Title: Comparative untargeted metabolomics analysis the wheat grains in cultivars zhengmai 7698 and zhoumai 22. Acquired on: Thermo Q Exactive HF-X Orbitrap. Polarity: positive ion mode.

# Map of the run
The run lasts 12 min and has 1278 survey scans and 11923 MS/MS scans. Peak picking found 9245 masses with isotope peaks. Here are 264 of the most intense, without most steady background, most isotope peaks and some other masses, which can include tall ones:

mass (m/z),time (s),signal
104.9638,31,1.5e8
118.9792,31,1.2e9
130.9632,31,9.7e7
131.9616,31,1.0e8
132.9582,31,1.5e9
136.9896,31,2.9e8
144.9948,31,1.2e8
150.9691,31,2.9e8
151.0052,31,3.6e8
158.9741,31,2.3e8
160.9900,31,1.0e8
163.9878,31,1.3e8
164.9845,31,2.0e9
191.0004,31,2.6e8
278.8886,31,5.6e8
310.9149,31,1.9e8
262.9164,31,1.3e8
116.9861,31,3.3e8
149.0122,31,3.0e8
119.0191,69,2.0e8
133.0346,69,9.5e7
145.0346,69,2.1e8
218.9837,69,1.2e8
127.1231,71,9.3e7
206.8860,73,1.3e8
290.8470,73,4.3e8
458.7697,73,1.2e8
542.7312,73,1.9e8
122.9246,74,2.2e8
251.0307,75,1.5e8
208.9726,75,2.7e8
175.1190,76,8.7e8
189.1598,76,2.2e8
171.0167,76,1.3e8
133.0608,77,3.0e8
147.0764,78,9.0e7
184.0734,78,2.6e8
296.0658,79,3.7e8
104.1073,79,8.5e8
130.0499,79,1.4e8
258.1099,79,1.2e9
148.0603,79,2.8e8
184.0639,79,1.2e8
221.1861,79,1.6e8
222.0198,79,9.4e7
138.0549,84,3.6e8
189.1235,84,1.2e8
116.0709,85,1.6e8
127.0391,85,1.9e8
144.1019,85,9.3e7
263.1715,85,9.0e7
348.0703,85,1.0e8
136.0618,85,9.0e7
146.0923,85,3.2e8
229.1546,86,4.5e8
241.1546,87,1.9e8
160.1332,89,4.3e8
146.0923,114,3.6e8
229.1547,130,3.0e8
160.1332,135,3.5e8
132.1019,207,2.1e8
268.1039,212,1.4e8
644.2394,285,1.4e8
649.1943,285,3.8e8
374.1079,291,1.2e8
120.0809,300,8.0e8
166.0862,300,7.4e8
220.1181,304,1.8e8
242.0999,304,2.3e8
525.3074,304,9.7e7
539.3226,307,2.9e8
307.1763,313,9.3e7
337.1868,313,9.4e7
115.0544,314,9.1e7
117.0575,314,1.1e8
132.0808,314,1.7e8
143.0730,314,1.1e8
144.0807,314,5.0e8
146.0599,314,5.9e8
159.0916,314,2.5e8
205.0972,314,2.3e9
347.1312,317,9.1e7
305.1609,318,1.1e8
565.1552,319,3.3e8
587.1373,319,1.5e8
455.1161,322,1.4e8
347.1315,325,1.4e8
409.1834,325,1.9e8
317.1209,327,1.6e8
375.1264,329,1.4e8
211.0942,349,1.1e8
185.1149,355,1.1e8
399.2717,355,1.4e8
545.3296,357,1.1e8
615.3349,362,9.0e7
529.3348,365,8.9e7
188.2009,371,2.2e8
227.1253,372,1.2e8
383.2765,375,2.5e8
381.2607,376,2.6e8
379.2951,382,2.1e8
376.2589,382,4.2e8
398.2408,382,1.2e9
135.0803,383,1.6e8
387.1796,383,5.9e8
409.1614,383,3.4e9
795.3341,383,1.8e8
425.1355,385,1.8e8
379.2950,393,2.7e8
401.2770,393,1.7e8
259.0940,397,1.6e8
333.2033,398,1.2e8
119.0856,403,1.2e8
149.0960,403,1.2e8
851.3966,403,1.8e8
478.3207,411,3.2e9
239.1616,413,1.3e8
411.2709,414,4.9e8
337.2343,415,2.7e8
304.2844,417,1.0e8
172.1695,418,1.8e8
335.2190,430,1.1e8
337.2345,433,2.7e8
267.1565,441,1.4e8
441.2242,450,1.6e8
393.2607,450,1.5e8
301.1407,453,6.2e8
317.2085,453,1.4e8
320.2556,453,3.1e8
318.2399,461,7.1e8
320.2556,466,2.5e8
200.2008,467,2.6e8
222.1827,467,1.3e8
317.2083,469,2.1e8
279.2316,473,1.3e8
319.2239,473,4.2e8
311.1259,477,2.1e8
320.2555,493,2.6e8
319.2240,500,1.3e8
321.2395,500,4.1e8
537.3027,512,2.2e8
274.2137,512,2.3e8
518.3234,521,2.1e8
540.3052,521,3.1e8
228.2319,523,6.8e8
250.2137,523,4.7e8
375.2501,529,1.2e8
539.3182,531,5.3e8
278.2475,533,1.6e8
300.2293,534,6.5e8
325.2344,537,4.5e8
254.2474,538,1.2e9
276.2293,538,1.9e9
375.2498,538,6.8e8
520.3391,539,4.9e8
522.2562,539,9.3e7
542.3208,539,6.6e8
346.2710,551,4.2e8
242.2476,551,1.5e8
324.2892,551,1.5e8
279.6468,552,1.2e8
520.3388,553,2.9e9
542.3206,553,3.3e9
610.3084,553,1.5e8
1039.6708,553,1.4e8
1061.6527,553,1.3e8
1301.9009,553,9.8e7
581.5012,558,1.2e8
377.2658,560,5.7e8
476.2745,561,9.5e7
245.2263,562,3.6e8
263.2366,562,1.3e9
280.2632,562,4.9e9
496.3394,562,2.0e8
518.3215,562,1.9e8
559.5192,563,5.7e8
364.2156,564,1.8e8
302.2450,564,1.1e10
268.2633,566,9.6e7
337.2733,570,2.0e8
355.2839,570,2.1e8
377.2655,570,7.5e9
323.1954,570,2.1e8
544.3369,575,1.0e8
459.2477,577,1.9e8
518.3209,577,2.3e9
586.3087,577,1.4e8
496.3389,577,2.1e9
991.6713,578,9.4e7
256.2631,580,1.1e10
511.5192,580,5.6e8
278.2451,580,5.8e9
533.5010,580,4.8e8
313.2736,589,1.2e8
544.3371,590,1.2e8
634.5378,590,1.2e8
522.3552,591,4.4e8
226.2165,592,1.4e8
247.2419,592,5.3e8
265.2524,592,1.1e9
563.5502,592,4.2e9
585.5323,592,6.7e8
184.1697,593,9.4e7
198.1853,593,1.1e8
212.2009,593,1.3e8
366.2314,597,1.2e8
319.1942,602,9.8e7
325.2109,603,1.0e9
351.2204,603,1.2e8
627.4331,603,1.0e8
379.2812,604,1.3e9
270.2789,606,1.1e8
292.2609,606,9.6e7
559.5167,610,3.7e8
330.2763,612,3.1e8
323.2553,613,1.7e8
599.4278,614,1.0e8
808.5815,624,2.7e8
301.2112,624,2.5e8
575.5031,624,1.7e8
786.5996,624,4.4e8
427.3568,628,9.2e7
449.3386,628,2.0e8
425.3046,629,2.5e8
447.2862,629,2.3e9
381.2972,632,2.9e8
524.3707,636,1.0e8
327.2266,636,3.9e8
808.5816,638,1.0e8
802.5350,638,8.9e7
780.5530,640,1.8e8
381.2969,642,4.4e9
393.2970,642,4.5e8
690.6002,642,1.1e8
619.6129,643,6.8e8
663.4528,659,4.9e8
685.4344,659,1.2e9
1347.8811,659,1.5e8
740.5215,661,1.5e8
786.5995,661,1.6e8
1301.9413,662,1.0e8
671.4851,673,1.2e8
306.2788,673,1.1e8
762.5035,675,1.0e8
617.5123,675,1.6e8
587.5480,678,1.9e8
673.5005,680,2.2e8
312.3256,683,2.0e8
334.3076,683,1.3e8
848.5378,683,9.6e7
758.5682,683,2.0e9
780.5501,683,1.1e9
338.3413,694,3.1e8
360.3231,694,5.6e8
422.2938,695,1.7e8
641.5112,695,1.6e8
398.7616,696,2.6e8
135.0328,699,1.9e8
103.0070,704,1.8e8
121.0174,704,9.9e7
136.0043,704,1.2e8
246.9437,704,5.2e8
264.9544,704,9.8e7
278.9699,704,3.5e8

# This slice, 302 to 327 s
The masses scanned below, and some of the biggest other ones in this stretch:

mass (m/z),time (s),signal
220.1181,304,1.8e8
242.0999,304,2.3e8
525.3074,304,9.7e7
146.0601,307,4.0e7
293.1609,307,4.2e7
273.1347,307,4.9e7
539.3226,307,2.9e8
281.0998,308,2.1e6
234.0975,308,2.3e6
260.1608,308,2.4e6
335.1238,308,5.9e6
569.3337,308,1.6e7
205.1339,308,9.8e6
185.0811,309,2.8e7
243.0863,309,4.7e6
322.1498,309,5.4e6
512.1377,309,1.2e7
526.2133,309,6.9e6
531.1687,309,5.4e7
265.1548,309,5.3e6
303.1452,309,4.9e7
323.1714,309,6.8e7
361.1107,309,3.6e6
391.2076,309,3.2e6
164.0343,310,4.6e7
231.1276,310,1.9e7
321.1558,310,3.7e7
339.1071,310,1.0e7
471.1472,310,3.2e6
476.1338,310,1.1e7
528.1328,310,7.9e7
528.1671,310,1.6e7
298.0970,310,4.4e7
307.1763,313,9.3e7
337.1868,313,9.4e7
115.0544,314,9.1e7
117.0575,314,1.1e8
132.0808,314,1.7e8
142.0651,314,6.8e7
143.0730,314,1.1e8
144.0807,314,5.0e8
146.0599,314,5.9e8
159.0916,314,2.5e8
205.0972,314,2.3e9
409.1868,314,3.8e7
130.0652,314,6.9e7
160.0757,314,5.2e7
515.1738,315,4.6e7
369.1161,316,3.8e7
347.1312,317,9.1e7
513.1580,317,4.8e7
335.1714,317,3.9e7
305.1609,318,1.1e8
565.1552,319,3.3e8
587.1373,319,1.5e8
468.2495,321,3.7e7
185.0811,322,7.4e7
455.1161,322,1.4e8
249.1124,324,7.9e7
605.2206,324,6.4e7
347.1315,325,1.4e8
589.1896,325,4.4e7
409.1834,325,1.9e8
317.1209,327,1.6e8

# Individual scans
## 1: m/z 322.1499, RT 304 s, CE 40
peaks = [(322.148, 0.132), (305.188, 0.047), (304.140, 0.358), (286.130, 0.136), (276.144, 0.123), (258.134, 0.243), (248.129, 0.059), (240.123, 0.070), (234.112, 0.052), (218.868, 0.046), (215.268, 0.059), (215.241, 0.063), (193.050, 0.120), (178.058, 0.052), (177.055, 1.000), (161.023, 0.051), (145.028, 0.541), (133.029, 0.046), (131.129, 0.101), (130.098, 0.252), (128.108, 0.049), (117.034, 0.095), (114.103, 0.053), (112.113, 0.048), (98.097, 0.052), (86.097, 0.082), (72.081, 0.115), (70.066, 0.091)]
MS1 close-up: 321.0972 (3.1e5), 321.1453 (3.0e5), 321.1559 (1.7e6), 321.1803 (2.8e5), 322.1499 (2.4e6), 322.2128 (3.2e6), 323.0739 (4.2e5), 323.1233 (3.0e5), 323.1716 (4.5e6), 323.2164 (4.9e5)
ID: Ion C13H24NO8+, likely [M+H]+ of C13H23NO8; structure open. The spectrum may be mixed.
Fragment ions:
322.148 = C13H24NO8+ (precursor)
304.140 = C13H22NO7+
286.130 = C13H20NO6+
276.144 = C12H22NO6+
258.134 = C12H20NO5+
240.123 = C12H18NO4+
193.050 = C10H9O4+
177.055 = C10H9O3+
161.023 = C9H5O3+
145.028 = C9H5O2+
133.029 = C8H5O2+
128.108 = C7H14NO+
117.034 = C8H5O+
112.113 = C7H14N+
98.097 = C6H12N+
86.097 = C5H12N+
72.081 = C4H10N+
70.066 = C4H8N+

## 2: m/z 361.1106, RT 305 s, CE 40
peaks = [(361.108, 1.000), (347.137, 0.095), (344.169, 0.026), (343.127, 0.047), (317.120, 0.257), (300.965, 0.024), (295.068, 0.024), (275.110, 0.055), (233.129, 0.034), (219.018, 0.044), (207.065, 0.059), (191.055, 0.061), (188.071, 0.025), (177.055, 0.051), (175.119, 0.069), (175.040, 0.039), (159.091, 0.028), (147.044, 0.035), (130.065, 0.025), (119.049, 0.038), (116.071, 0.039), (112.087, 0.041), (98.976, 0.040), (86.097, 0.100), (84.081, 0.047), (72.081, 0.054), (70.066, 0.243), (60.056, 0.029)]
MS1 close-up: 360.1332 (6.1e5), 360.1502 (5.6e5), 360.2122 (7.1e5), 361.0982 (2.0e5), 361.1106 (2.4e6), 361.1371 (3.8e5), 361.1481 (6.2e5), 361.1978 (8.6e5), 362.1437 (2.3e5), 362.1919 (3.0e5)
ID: Formula candidates: C11H17N6O8+ 0.08. Small ions: 159.091 C10H11N2+, 130.065 C9H8N+, 116.071 C5H10NO2+, 112.087 C5H10N3+, 86.097 C5H12N+, 84.081 C5H10N+, 72.081 C4H10N+, 70.066 C4H8N+. Commonly read as 86.097 (leucine or isoleucine immonium), 84.081 (lysine or pipecolate immonium), 70.066 (proline immonium), though other structures fit.

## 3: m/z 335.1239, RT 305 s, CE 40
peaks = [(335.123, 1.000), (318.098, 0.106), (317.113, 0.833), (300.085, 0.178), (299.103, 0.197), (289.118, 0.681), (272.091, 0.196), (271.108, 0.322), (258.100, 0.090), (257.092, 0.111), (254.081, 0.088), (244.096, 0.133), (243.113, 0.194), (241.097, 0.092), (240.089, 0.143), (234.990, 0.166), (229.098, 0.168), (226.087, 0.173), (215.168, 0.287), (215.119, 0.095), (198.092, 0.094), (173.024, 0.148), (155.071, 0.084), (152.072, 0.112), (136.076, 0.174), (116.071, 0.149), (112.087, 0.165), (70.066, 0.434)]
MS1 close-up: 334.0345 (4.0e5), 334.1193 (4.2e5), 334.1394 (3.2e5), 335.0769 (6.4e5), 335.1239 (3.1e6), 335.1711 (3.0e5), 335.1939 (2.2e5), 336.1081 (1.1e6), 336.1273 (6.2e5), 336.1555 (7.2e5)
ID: Ion formula probably C16H19N2O6+.
Fragment ions:
335.123 = C16H19N2O6+ (precursor)
318.098 = C16H16NO6+
317.113 = C16H17N2O5+
299.103 = C16H15N2O4+
289.118 = C15H17N2O4+
271.108 = C15H15N2O3+
258.100 = C14H14N2O3+•
257.092 = C14H13N2O3+
254.081 = C15H12NO3+
244.096 = C14H14NO3+
243.113 = C14H15N2O2+
241.097 = C14H13N2O2+
240.089 = C14H12N2O2+•
229.098 = C13H13N2O2+
226.087 = C14H12NO2+
215.119 = C13H15N2O+
198.092 = C13H12NO+
155.071 = C8H11O3+
152.072 = C8H10NO2+
136.076 = C8H10NO+
116.071 = C5H10NO2+
70.066 = C4H8N+

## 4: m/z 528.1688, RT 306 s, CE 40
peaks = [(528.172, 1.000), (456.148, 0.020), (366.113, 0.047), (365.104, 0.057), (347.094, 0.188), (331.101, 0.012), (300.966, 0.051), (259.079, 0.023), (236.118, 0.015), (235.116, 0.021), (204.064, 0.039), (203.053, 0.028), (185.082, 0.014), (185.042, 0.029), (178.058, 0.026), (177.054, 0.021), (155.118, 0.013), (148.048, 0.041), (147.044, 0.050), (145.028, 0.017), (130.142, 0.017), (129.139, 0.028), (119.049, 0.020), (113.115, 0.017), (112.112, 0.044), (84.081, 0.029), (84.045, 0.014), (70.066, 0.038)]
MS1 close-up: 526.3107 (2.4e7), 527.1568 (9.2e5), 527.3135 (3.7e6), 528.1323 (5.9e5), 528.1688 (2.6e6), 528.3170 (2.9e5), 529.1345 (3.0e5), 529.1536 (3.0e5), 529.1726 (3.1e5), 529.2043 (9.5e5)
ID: Ion C21H31NNaO13+, likely [M+Na]+ of C21H31NO13; structure open.
Fragment ions:
528.172 = C21H31NNaO13+ (precursor)
456.148 = C18H27NNaO11+
347.094 = C12H20NaO10+
331.101 = C12H20NaO9+
259.079 = C9H16NaO7+
204.064 = C9H11NNaO3+
203.053 = C6H12NaO6+
185.082 = C9H13O4+
185.042 = C6H10NaO5+
177.054 = C10H9O3+
147.044 = C9H7O2+
145.028 = C9H5O2+
119.049 = C8H7O+
112.112 = C7H14N+
84.081 = C5H10N+
84.045 = C4H6NO+
70.066 = C4H8N+

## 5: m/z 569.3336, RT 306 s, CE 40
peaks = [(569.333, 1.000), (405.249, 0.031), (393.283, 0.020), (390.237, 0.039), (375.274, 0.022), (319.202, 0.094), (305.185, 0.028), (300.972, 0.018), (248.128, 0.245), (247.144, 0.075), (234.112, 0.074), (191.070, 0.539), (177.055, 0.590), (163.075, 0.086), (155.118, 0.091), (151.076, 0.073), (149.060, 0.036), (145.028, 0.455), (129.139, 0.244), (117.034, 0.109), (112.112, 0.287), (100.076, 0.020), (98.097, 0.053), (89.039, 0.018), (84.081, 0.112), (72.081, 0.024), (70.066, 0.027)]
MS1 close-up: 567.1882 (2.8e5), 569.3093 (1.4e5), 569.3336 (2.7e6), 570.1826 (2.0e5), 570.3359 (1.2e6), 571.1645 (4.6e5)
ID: Ion C31H45N4O6+, likely [M+H]+ of C31H44N4O6; structure open. Class: Cinnamic acids and derivatives.
Ranked candidates for C31H44N4O6 [M+H]+:
COc1cc(C=CC(=O)N(CCCN)CCCCNCCCNC(=O)C=Cc2ccc(OC)c(OC)c2)ccc1O (in silico) (6%)
COc1cc(C=CC(=O)N(CCCN)CCCCN(CCCN)C(=O)C=Cc2ccc(OC)c(OC)c2)ccc1O (in silico) (5%)
something else (89%)
Fragment ions:
569.333 = C31H45N4O6+ (precursor)
405.249 = C21H33N4O4+
319.202 = C18H27N2O3+
305.185 = C17H25N2O3+
248.128 = C14H18NO3+
247.144 = C14H19N2O2+
234.112 = C13H16NO3+
191.070 = C11H11O3+
177.055 = C10H9O3+
163.075 = C10H11O2+
155.118 = C8H15N2O+
151.076 = C9H11O2+
149.060 = C9H9O2+
145.028 = C9H5O2+
129.139 = C7H17N2+
117.034 = C8H5O+
112.112 = C7H14N+
98.097 = C6H12N+
84.081 = C5H10N+
72.081 = C4H10N+
70.066 = C4H8N+

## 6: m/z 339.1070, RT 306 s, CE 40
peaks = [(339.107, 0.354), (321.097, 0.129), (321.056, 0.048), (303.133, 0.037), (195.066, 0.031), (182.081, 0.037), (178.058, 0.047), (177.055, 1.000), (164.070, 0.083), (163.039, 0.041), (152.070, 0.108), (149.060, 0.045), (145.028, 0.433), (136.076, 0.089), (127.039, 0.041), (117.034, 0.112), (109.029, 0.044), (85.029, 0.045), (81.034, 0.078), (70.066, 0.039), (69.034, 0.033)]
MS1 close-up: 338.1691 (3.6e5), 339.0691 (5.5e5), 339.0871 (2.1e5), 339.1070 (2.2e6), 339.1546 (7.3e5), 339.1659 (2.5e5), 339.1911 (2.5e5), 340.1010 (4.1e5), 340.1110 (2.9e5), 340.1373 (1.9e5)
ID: Tentatively HY-N2723, COc1cc(C=CC(=O)OCC2OC(O)C(O)C(O)C2O)ccc1O or a related isomer (C16H20O9, [M+H-H2O]+). Class: Cinnamic acids and derivatives.
Ranked candidates for C16H20O9 [M+H-H2O]+:
HY-N2723, COc1cc(C=CC(=O)OCC2OC(O)C(O)C(O)C2O)ccc1O (19%)
Feruloyl Hexoside, COc1cc(C=CC(=O)OC2OC(CO)C(O)C(O)C2O)ccc1O (14%)
something else (67%)
Fragment ions:
339.107 = C16H19O8+ (precursor)
321.097 = C16H17O7+
177.055 = C10H9O3+
163.039 = C9H7O3+
149.060 = C9H9O2+
145.028 = C9H5O2+
127.039 = C6H7O3+
117.034 = C8H5O+
109.029 = C6H5O2+
85.029 = C4H5O2+
81.034 = C5H5O+

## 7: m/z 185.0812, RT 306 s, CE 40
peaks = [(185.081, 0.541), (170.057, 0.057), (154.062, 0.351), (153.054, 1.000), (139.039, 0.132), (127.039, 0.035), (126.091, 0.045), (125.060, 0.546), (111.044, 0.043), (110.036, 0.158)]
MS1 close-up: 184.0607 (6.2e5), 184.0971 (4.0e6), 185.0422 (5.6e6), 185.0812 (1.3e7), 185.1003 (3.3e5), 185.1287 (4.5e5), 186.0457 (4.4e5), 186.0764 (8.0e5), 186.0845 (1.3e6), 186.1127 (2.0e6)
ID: Level 2: 3,4,5-Trimethoxyphenol | C9H12O4 | [M+H]+ | COc1cc(O)cc(OC)c1OC. Belongs to Benzenoids / Phenols.
Fragment ions:
185.081 = C9H13O4+ (precursor)
154.062 = C8H10O3+•
153.054 = C8H9O3+
139.039 = C7H7O3+
127.039 = C6H7O3+
125.060 = C7H9O2+
111.044 = C6H7O2+
110.036 = C6H6O2+•

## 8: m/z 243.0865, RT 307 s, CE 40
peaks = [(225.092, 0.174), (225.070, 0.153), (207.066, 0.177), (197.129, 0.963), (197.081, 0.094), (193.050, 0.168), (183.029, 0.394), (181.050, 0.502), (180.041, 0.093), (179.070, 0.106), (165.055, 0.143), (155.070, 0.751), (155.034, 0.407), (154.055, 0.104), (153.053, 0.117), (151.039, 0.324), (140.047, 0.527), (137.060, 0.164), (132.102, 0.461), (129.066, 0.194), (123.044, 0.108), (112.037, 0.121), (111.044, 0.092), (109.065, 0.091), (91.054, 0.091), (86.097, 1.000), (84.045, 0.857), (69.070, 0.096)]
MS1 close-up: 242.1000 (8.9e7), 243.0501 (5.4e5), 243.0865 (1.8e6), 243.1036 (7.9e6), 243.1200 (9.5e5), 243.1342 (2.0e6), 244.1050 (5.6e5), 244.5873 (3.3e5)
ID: Small ions: 91.054 C7H7+, 84.045 C4H6NO+, 69.070 C5H9+. Commonly read as 84.045 (glutamate or glutamine fragment), though other structures fit. The spectrum may be mixed.

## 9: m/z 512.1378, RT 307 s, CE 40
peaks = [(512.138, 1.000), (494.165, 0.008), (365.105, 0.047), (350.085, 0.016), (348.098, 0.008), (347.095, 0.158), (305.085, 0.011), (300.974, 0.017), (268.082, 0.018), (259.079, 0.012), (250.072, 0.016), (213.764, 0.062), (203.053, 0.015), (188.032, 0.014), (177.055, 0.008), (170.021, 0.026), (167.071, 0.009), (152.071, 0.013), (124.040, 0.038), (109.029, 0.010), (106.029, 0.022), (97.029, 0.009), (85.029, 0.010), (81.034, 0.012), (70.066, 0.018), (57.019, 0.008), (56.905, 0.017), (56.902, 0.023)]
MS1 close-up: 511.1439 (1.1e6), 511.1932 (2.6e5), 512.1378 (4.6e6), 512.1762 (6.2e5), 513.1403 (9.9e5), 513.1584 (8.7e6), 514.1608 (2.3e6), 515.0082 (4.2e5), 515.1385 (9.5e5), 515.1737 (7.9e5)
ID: Ion C20H27NNaO13+, likely [M+Na]+ of C20H27NO13; structure open.
Fragment ions:
512.138 = C20H27NNaO13+ (precursor)
365.105 = C12H22NaO11+
350.085 = C14H17NNaO8+
347.095 = C12H20NaO10+
305.085 = C10H18NaO9+
268.082 = C12H14NO6+
259.079 = C9H16NaO7+
250.072 = C12H12NO5+
203.053 = C6H12NaO6+
188.032 = C8H7NNaO3+
177.055 = C10H9O3+
170.021 = C8H5NNaO2+
167.071 = C9H11O3+
152.071 = C8H10NO2+
124.040 = C6H6NO2+
109.029 = C6H5O2+
106.029 = C6H4NO+
97.029 = C5H5O2+
85.029 = C4H5O2+
81.034 = C5H5O+
70.066 = C4H8N+

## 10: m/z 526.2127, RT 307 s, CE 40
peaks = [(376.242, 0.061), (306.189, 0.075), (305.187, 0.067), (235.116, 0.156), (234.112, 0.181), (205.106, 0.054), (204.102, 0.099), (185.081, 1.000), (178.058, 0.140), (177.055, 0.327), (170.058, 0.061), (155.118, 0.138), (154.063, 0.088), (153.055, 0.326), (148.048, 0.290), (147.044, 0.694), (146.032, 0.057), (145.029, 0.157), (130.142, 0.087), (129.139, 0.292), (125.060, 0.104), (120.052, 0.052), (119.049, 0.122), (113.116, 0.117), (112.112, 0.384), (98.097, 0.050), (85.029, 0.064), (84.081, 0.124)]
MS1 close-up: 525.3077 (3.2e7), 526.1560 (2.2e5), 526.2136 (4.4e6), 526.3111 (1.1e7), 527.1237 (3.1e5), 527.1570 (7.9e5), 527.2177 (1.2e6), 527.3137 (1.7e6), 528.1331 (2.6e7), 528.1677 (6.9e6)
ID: The ion is C21H36NO14+.
Fragment ions:
204.102 = C12H14NO2+
185.081 = C9H13O4+
177.055 = C10H9O3+
153.055 = C8H9O3+
147.044 = C9H7O2+
145.029 = C9H5O2+
125.060 = C7H9O2+
119.049 = C8H7O+
85.029 = C4H5O2+

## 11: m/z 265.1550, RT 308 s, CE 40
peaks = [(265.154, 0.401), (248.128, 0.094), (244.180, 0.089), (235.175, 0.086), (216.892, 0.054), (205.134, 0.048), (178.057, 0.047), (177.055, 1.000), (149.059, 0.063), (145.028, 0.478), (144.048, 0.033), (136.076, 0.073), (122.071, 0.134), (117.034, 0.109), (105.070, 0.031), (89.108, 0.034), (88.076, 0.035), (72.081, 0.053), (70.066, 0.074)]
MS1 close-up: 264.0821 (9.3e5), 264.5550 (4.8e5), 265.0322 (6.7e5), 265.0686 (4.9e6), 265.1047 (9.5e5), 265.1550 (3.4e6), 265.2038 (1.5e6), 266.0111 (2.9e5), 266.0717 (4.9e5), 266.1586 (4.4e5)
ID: Level 3: C14H20N2O3 | [M+H]+ | Feruloylputrescine or isomer | COc1cc(C=CC(=O)NCCCCN)ccc1O. (Phenylpropanoids and polyketides / Cinnamic acids and derivatives).
Fragment ions:
265.154 = C14H21N2O3+ (precursor)
248.128 = C14H18NO3+
177.055 = C10H9O3+
149.059 = C9H9O2+
145.028 = C9H5O2+
117.034 = C8H5O+
89.108 = C4H13N2+
72.081 = C4H10N+

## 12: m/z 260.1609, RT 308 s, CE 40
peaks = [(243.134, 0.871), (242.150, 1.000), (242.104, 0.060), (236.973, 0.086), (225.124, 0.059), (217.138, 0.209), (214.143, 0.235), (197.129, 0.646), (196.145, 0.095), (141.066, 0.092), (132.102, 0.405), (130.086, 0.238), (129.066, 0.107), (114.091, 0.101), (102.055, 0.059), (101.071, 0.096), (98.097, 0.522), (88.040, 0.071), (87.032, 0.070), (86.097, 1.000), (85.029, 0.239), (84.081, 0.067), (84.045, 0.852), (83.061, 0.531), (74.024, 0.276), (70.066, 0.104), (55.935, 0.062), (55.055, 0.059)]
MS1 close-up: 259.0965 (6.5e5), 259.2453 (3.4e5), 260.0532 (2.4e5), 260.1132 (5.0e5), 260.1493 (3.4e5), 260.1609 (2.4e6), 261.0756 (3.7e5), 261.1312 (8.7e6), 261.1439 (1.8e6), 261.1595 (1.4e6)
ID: Ion C11H22N3O4+, likely [M+H]+ of C11H21N3O4; structure open. Class: Carboxylic acids and derivatives.
Ranked candidates for C11H21N3O4 [M+H]+:
Gln-Ile, CCC(C)C(NC(=O)C(N)CCC(N)=O)C(=O)O (10%)
Gln-Leu, CC(C)CC(NC(=O)C(N)CCC(N)=O)C(=O)O (6%)
something else (84%)
Fragment ions:
243.134 = C11H19N2O4+
242.150 = C11H20N3O3+
225.124 = C11H17N2O3+
197.129 = C10H17N2O2+
196.145 = C10H18N3O+
141.066 = C6H9N2O2+
132.102 = C6H14NO2+
130.086 = C6H12NO2+
129.066 = C5H9N2O2+
114.091 = C6H12NO+
102.055 = C4H8NO2+
101.071 = C4H9N2O+
98.097 = C6H12N+
88.040 = C3H6NO2+
86.097 = C5H12N+
85.029 = C4H5O2+
84.081 = C5H10N+
84.045 = C4H6NO+
83.061 = C4H7N2+
74.024 = C2H4NO2+
70.066 = C4H8N+
55.055 = C4H7+

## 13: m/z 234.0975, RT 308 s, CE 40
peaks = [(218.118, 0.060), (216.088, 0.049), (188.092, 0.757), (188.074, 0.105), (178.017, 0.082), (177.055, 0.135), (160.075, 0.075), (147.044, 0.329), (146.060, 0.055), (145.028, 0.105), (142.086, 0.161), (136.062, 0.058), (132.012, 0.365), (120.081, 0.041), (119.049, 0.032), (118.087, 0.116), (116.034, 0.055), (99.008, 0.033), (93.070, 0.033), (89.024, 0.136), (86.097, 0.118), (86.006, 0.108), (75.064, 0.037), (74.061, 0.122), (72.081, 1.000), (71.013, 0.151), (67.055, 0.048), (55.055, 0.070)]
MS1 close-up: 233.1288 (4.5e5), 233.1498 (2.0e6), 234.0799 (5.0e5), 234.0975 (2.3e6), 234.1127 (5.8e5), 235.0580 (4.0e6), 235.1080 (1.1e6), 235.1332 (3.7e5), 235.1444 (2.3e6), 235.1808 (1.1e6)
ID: Tentatively CC(C)C(NC(=O)CC(O)C(=O)O)C(=O)O or a related isomer (C9H15NO6, [M+H]+). Class: Carboxylic acids and derivatives.
Ranked candidates for C9H15NO6 [M+H]+:
CC(C)C(NC(=O)CC(O)C(=O)O)C(=O)O (45%)
CC(C)C(NC(=O)C(O)CC(=O)O)C(=O)O (26%)
something else (29%)
Fragment ions:
216.088 = C9H14NO5+
188.092 = C8H14NO4+
145.028 = C9H5O2+
142.086 = C7H12NO2+
120.081 = C8H10N+
118.087 = C5H12NO2+
116.034 = C4H6NO3+
89.024 = C3H5O3+
86.097 = C5H12N+
74.061 = C3H8NO+
72.081 = C4H10N+
71.013 = C3H3O2+
67.055 = C5H7+
55.055 = C4H7+

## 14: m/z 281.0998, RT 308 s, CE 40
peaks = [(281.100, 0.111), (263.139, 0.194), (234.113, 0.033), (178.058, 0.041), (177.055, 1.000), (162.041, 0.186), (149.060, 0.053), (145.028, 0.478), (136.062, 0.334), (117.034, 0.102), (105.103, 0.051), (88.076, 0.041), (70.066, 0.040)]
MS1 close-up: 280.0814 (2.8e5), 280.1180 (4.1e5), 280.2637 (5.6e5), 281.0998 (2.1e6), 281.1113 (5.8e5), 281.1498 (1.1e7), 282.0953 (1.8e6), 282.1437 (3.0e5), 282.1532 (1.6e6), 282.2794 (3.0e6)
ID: [M+H]+ of C10H12N6O4; best candidate, uncertain: 3-hydroxy-2-(7H-purin-6-ylcarbamoylamino)butanoic acid, CC(O)C(NC(=O)Nc1ncnc2nc[nH]c12)C(=O)O. This scan alone may not settle the call. The spectrum may be mixed.
Ranked candidates for C10H12N6O4 [M+H]+:
3-hydroxy-2-(7H-purin-6-ylcarbamoylamino)butanoic acid, CC(O)C(NC(=O)Nc1ncnc2nc[nH]c12)C(=O)O (60%)
something else (40%)
Fragment ions:
281.100 = C10H13N6O4+ (precursor)
177.055 = C8H7N3O2+•
162.041 = C6H4N5O+
136.062 = C5H6N5+
88.076 = C4H10NO+

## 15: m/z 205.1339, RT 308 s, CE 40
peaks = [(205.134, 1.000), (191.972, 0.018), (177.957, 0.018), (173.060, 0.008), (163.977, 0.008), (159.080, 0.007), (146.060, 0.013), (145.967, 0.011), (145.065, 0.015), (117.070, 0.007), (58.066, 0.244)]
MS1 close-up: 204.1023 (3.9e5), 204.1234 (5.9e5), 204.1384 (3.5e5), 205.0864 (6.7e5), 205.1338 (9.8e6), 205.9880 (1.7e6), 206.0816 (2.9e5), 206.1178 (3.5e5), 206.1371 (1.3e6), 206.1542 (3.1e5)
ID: Ion C12H17N2O+, likely [M+H]+ of C12H16N2O; structure open.
Ranked candidates for C12H16N2O [M+H]+:
N-Methylcytisine, CN1CC2CC(C1)c1cccc(=O)n1C2 (49%)
something else (51%)
Fragment ions:
205.134 = C12H17N2O+ (precursor)
146.060 = C9H8NO+
145.065 = C10H9O+
58.066 = C3H8N+

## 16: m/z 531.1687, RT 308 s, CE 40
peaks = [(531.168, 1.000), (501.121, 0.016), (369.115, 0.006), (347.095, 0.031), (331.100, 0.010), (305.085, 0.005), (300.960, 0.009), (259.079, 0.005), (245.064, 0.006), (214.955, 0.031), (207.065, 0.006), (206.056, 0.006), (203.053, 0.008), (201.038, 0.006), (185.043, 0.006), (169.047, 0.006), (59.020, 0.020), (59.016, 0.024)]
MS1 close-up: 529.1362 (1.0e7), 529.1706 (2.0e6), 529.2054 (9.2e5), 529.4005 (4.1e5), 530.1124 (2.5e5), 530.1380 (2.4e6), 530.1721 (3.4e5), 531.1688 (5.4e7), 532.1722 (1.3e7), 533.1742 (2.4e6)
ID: Ion C21H32NaO14+, likely [M+Na]+ of C21H32O14; structure open.
Ranked candidates for C21H32O14 [M+Na]+:
COc1cc(OC2OC(COC3OC(CO)C(O)C(O)C3O)C(O)C(O)C2O)cc(OC)c1OC (in silico) (12%)
something else (88%)
Fragment ions:
531.168 = C21H32NaO14+ (precursor)
501.121 = C19H26NaO14+
369.115 = C15H22NaO9+
347.095 = C12H20NaO10+
331.100 = C12H20NaO9+
305.085 = C10H18NaO9+
259.079 = C9H16NaO7+
245.064 = C8H14NaO7+
207.065 = C11H11O4+
206.056 = C9H11NaO4+•
203.053 = C6H12NaO6+
201.038 = C6H10NaO6+
185.043 = C6H10NaO5+
169.047 = C6H10NaO4+

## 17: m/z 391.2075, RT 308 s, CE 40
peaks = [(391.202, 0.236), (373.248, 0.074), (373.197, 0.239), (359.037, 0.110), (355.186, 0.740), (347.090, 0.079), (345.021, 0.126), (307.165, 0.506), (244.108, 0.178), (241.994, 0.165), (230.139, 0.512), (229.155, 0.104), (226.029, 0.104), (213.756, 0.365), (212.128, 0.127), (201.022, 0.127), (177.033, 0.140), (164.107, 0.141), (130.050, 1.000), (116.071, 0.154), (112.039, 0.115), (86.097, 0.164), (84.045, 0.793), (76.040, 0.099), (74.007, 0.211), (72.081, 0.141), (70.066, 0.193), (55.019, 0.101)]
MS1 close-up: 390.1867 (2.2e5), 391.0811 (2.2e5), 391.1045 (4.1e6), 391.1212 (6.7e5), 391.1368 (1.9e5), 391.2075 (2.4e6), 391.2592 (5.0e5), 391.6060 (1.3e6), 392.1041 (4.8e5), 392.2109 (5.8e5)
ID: Mass differences fit 2 H2O to 355.186. Small ions: 164.107 C10H14NO+, 130.050 C5H8NO3+, 116.071 C5H10NO2+, 112.039 C5H6NO2+, 86.097 C5H12N+, 84.045 C4H6NO+, 76.040 C2H6NO2+, 72.081 C4H10N+, 70.066 C4H8N+, 55.019 C3H3O+. Commonly read as 86.097 (leucine or isoleucine immonium), 84.045 (glutamate or glutamine fragment), 70.066 (proline immonium), though other structures fit. The spectrum may be mixed.

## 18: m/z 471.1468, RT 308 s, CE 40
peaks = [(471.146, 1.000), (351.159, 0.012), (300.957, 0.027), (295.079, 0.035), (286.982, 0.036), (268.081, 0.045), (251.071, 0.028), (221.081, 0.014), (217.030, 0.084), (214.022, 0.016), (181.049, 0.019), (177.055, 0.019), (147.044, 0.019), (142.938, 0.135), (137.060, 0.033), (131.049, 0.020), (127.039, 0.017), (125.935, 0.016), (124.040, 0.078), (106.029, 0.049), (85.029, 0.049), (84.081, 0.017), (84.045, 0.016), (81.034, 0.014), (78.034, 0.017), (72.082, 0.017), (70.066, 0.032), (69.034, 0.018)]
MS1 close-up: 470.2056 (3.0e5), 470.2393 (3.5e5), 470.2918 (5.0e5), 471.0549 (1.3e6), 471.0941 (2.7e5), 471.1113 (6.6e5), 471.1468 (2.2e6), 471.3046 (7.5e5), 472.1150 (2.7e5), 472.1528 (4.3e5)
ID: Small ions: 124.040 C6H6NO2+, 85.029 C4H5O2+, 84.081 C5H10N+, 84.045 C4H6NO+, 81.034 C5H5O+, 78.034 C5H4N+, 72.082 C4H10N+, 70.066 C4H8N+, 69.034 C4H5O+. Commonly read as 70.066 (proline immonium), though other structures fit. The spectrum may be mixed.

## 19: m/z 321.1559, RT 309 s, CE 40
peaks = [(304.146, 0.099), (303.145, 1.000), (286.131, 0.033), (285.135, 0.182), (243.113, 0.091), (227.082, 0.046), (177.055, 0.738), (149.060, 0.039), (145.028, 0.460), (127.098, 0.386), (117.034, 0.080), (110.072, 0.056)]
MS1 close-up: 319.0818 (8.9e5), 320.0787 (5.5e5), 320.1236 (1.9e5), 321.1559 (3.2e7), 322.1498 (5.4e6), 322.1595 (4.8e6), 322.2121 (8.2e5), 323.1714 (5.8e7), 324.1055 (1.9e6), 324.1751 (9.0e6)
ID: Ion C15H21N4O4+, likely [M+H]+ of C15H20N4O4; structure open.
Fragment ions:
303.145 = C15H19N4O3+
285.135 = C15H17N4O2+
243.113 = C14H15N2O2+
227.082 = C13H11N2O2+
177.055 = C10H9O3+
145.028 = C9H5O2+
127.098 = C5H11N4+
117.034 = C8H5O+
110.072 = C5H8N3+

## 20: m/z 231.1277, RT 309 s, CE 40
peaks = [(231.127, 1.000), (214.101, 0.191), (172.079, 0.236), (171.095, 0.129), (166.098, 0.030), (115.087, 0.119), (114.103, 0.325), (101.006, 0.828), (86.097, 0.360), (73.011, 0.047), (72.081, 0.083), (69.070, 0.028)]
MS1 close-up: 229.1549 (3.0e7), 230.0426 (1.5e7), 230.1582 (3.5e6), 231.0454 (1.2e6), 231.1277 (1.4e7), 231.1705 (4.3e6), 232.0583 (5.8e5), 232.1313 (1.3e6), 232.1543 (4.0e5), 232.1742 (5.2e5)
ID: Ion C9H19N4OS+, likely [M+H]+ of C9H18N4OS; structure open. Class: Carboxylic acids and derivatives.
Ranked candidates for C9H18N4OS [M+H]+:
CSC=CC(=O)NCCCCNC(=N)N (in silico) (16%)
CSC=CC(=O)NC(=N)NCCCCN (in silico) (4%)
something else (80%)
Fragment ions:
231.127 = C9H19N4OS+ (precursor)
214.101 = C9H16N3OS+
172.079 = C8H14NOS+
171.095 = C8H15N2S+
115.087 = C5H11N2O+
114.103 = C5H12N3+
101.006 = C4H5OS+
86.097 = C5H12N+
73.011 = C3H5S+
72.081 = C4H10N+

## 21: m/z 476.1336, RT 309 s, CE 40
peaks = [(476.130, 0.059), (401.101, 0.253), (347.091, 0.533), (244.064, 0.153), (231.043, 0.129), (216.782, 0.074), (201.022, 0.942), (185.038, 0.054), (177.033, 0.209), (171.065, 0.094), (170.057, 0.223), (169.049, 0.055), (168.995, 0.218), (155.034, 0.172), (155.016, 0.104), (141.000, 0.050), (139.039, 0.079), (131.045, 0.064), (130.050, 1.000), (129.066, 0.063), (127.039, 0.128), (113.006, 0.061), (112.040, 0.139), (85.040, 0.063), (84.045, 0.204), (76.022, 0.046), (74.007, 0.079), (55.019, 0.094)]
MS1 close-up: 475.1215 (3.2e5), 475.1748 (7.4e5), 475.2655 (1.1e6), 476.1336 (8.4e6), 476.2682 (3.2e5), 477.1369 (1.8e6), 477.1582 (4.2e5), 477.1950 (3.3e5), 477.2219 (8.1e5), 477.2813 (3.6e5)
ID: Ion C18H26N3O10S+, likely [M+H]+ of C18H25N3O10S; structure open. Class: Carboxylic acids and derivatives.
Fragment ions:
476.130 = C18H26N3O10S+ (precursor)
401.101 = C16H21N2O8S+
347.091 = C13H19N2O7S+
231.043 = C8H11N2O4S+
201.022 = C8H9O4S+
185.038 = C7H9N2O2S+
171.065 = C8H11O4+
170.057 = C6H8N3O3+
169.049 = C8H9O4+
168.995 = C7H5O3S+
155.034 = C7H7O4+
155.016 = C7H7O2S+
141.000 = C6H5O2S+
139.039 = C7H7O3+
131.045 = C4H7N2O3+
130.050 = C5H8NO3+
129.066 = C5H9N2O2+
127.039 = C6H7O3+
113.006 = C5H5OS+
112.040 = C5H6NO2+
85.040 = C3H5N2O+
84.045 = C4H6NO+
76.022 = C2H6NS+
74.007 = C2H4NS+
55.019 = C3H3O+

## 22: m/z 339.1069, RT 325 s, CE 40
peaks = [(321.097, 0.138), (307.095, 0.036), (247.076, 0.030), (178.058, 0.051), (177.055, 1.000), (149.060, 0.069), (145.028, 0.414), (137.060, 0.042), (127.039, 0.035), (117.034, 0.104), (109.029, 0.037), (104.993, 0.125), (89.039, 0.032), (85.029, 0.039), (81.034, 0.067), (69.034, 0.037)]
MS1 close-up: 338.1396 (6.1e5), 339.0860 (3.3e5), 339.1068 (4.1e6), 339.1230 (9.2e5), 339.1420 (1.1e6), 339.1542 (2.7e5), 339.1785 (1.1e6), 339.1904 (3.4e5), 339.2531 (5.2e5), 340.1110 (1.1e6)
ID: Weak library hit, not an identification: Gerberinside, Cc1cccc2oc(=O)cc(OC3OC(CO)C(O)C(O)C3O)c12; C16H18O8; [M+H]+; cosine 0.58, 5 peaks. Formula candidates: C10H20N4O7P+ 0.24; C11H20ClN4O6+ 0.09. Mass differences fit C6H10O5 to 177.055. Small ions: 81.034 C5H5O+. The spectrum may be mixed.

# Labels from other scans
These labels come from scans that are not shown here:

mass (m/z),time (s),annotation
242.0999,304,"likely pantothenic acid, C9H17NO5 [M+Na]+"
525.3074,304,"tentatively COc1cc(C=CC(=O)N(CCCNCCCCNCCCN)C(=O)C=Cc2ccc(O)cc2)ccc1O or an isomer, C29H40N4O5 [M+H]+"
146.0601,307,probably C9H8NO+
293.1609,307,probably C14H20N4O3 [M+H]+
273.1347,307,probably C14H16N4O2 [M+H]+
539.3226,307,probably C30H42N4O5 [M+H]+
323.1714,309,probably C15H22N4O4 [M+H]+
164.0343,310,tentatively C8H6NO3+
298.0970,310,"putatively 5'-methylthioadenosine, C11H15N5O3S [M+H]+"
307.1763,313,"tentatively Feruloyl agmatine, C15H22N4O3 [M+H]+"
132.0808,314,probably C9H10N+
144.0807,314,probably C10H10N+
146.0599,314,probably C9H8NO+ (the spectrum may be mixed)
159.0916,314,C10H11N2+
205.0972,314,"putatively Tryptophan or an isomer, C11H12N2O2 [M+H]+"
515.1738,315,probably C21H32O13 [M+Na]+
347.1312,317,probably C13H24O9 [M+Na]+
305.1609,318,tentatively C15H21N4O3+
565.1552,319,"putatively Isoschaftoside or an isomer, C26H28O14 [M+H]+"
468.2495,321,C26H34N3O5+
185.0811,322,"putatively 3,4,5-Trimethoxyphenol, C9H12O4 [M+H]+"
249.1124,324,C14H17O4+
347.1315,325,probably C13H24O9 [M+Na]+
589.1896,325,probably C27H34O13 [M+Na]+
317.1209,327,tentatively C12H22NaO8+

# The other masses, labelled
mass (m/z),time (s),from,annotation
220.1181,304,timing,probably [M+H]+ of the molecule that gives 242.0999 (likely pantothenic acid)
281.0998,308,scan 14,"tentatively 3-hydroxy-2-(7H-purin-6-ylcarbamoylamino)butanoic acid, C10H12N6O4 [M+H]+ (the spectrum may be mixed)"
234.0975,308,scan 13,"tentatively CC(C)C(NC(=O)CC(O)C(=O)O)C(=O)O or an isomer, C9H15NO6 [M+H]+"
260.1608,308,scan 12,probably C11H21N3O4 [M+H]+
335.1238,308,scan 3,tentatively C16H19N2O6+
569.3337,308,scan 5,probably C31H44N4O6 [M+H]+
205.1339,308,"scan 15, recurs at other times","probably C12H16N2O [M+H]+ (perhaps background, or a peak's tail)"
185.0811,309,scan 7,"putatively 3,4,5-Trimethoxyphenol, C9H12O4 [M+H]+"
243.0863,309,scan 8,unassigned
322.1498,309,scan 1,probably C13H23NO8 [M+H]+ (the spectrum may be mixed)
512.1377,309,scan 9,probably C20H27NO13 [M+Na]+
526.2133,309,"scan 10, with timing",probably [M+NH4]+ of the molecule that gives 531.1687 (C21H32O14)
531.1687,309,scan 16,probably C21H32O14 [M+Na]+
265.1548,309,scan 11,"tentatively Feruloylputrescine or an isomer, C14H20N2O3 [M+H]+"
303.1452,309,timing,probably [M+H-H2O]+ of the molecule that gives 321.1558 (C15H20N4O4)
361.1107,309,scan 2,unassigned
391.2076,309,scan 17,unassigned
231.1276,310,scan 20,probably C9H18N4OS [M+H]+
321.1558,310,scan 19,probably C15H20N4O4 [M+H]+
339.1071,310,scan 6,"tentatively HY-N2723 or an isomer, C16H20O9 [M+H-H2O]+"
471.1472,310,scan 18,unassigned
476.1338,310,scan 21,probably C18H25N3O10S [M+H]+
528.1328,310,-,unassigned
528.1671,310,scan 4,probably C21H31NO13 [M+Na]+
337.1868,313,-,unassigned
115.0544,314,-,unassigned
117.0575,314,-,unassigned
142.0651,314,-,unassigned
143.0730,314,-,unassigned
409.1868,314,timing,probably [2M+H]+ of the molecule that gives 205.0972 (putatively Tryptophan or an isomer)
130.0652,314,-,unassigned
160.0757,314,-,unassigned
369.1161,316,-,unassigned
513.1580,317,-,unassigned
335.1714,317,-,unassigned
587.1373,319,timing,probably [M+Na]+ of the molecule that gives 565.1552 (putatively Isoschaftoside or an isomer)
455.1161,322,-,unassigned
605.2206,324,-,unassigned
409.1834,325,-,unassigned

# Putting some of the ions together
- At 304 s, 2 masses probably come from one molecule, likely pantothenic acid (C9H17NO5): 242.0999 [M+Na]+ and 220.1181 [M+H]+.
- At 309 s, 2 masses probably come from one molecule, C21H32O14: 531.1687 [M+Na]+ and 526.2133 [M+NH4]+.
- At 310 s, 2 masses probably come from one molecule, C15H20N4O4: 321.1558 [M+H]+ and 303.1452 [M+H-H2O]+.
- At 314 s, 2 masses probably come from one molecule, putatively Tryptophan or an isomer (C11H12N2O2): 205.0972 [M+H]+ and 409.1868 [2M+H]+.
- At 319 s, 2 masses probably come from one molecule, putatively Isoschaftoside or an isomer (C26H28O14): 565.1552 [M+H]+ and 587.1373 [M+Na]+.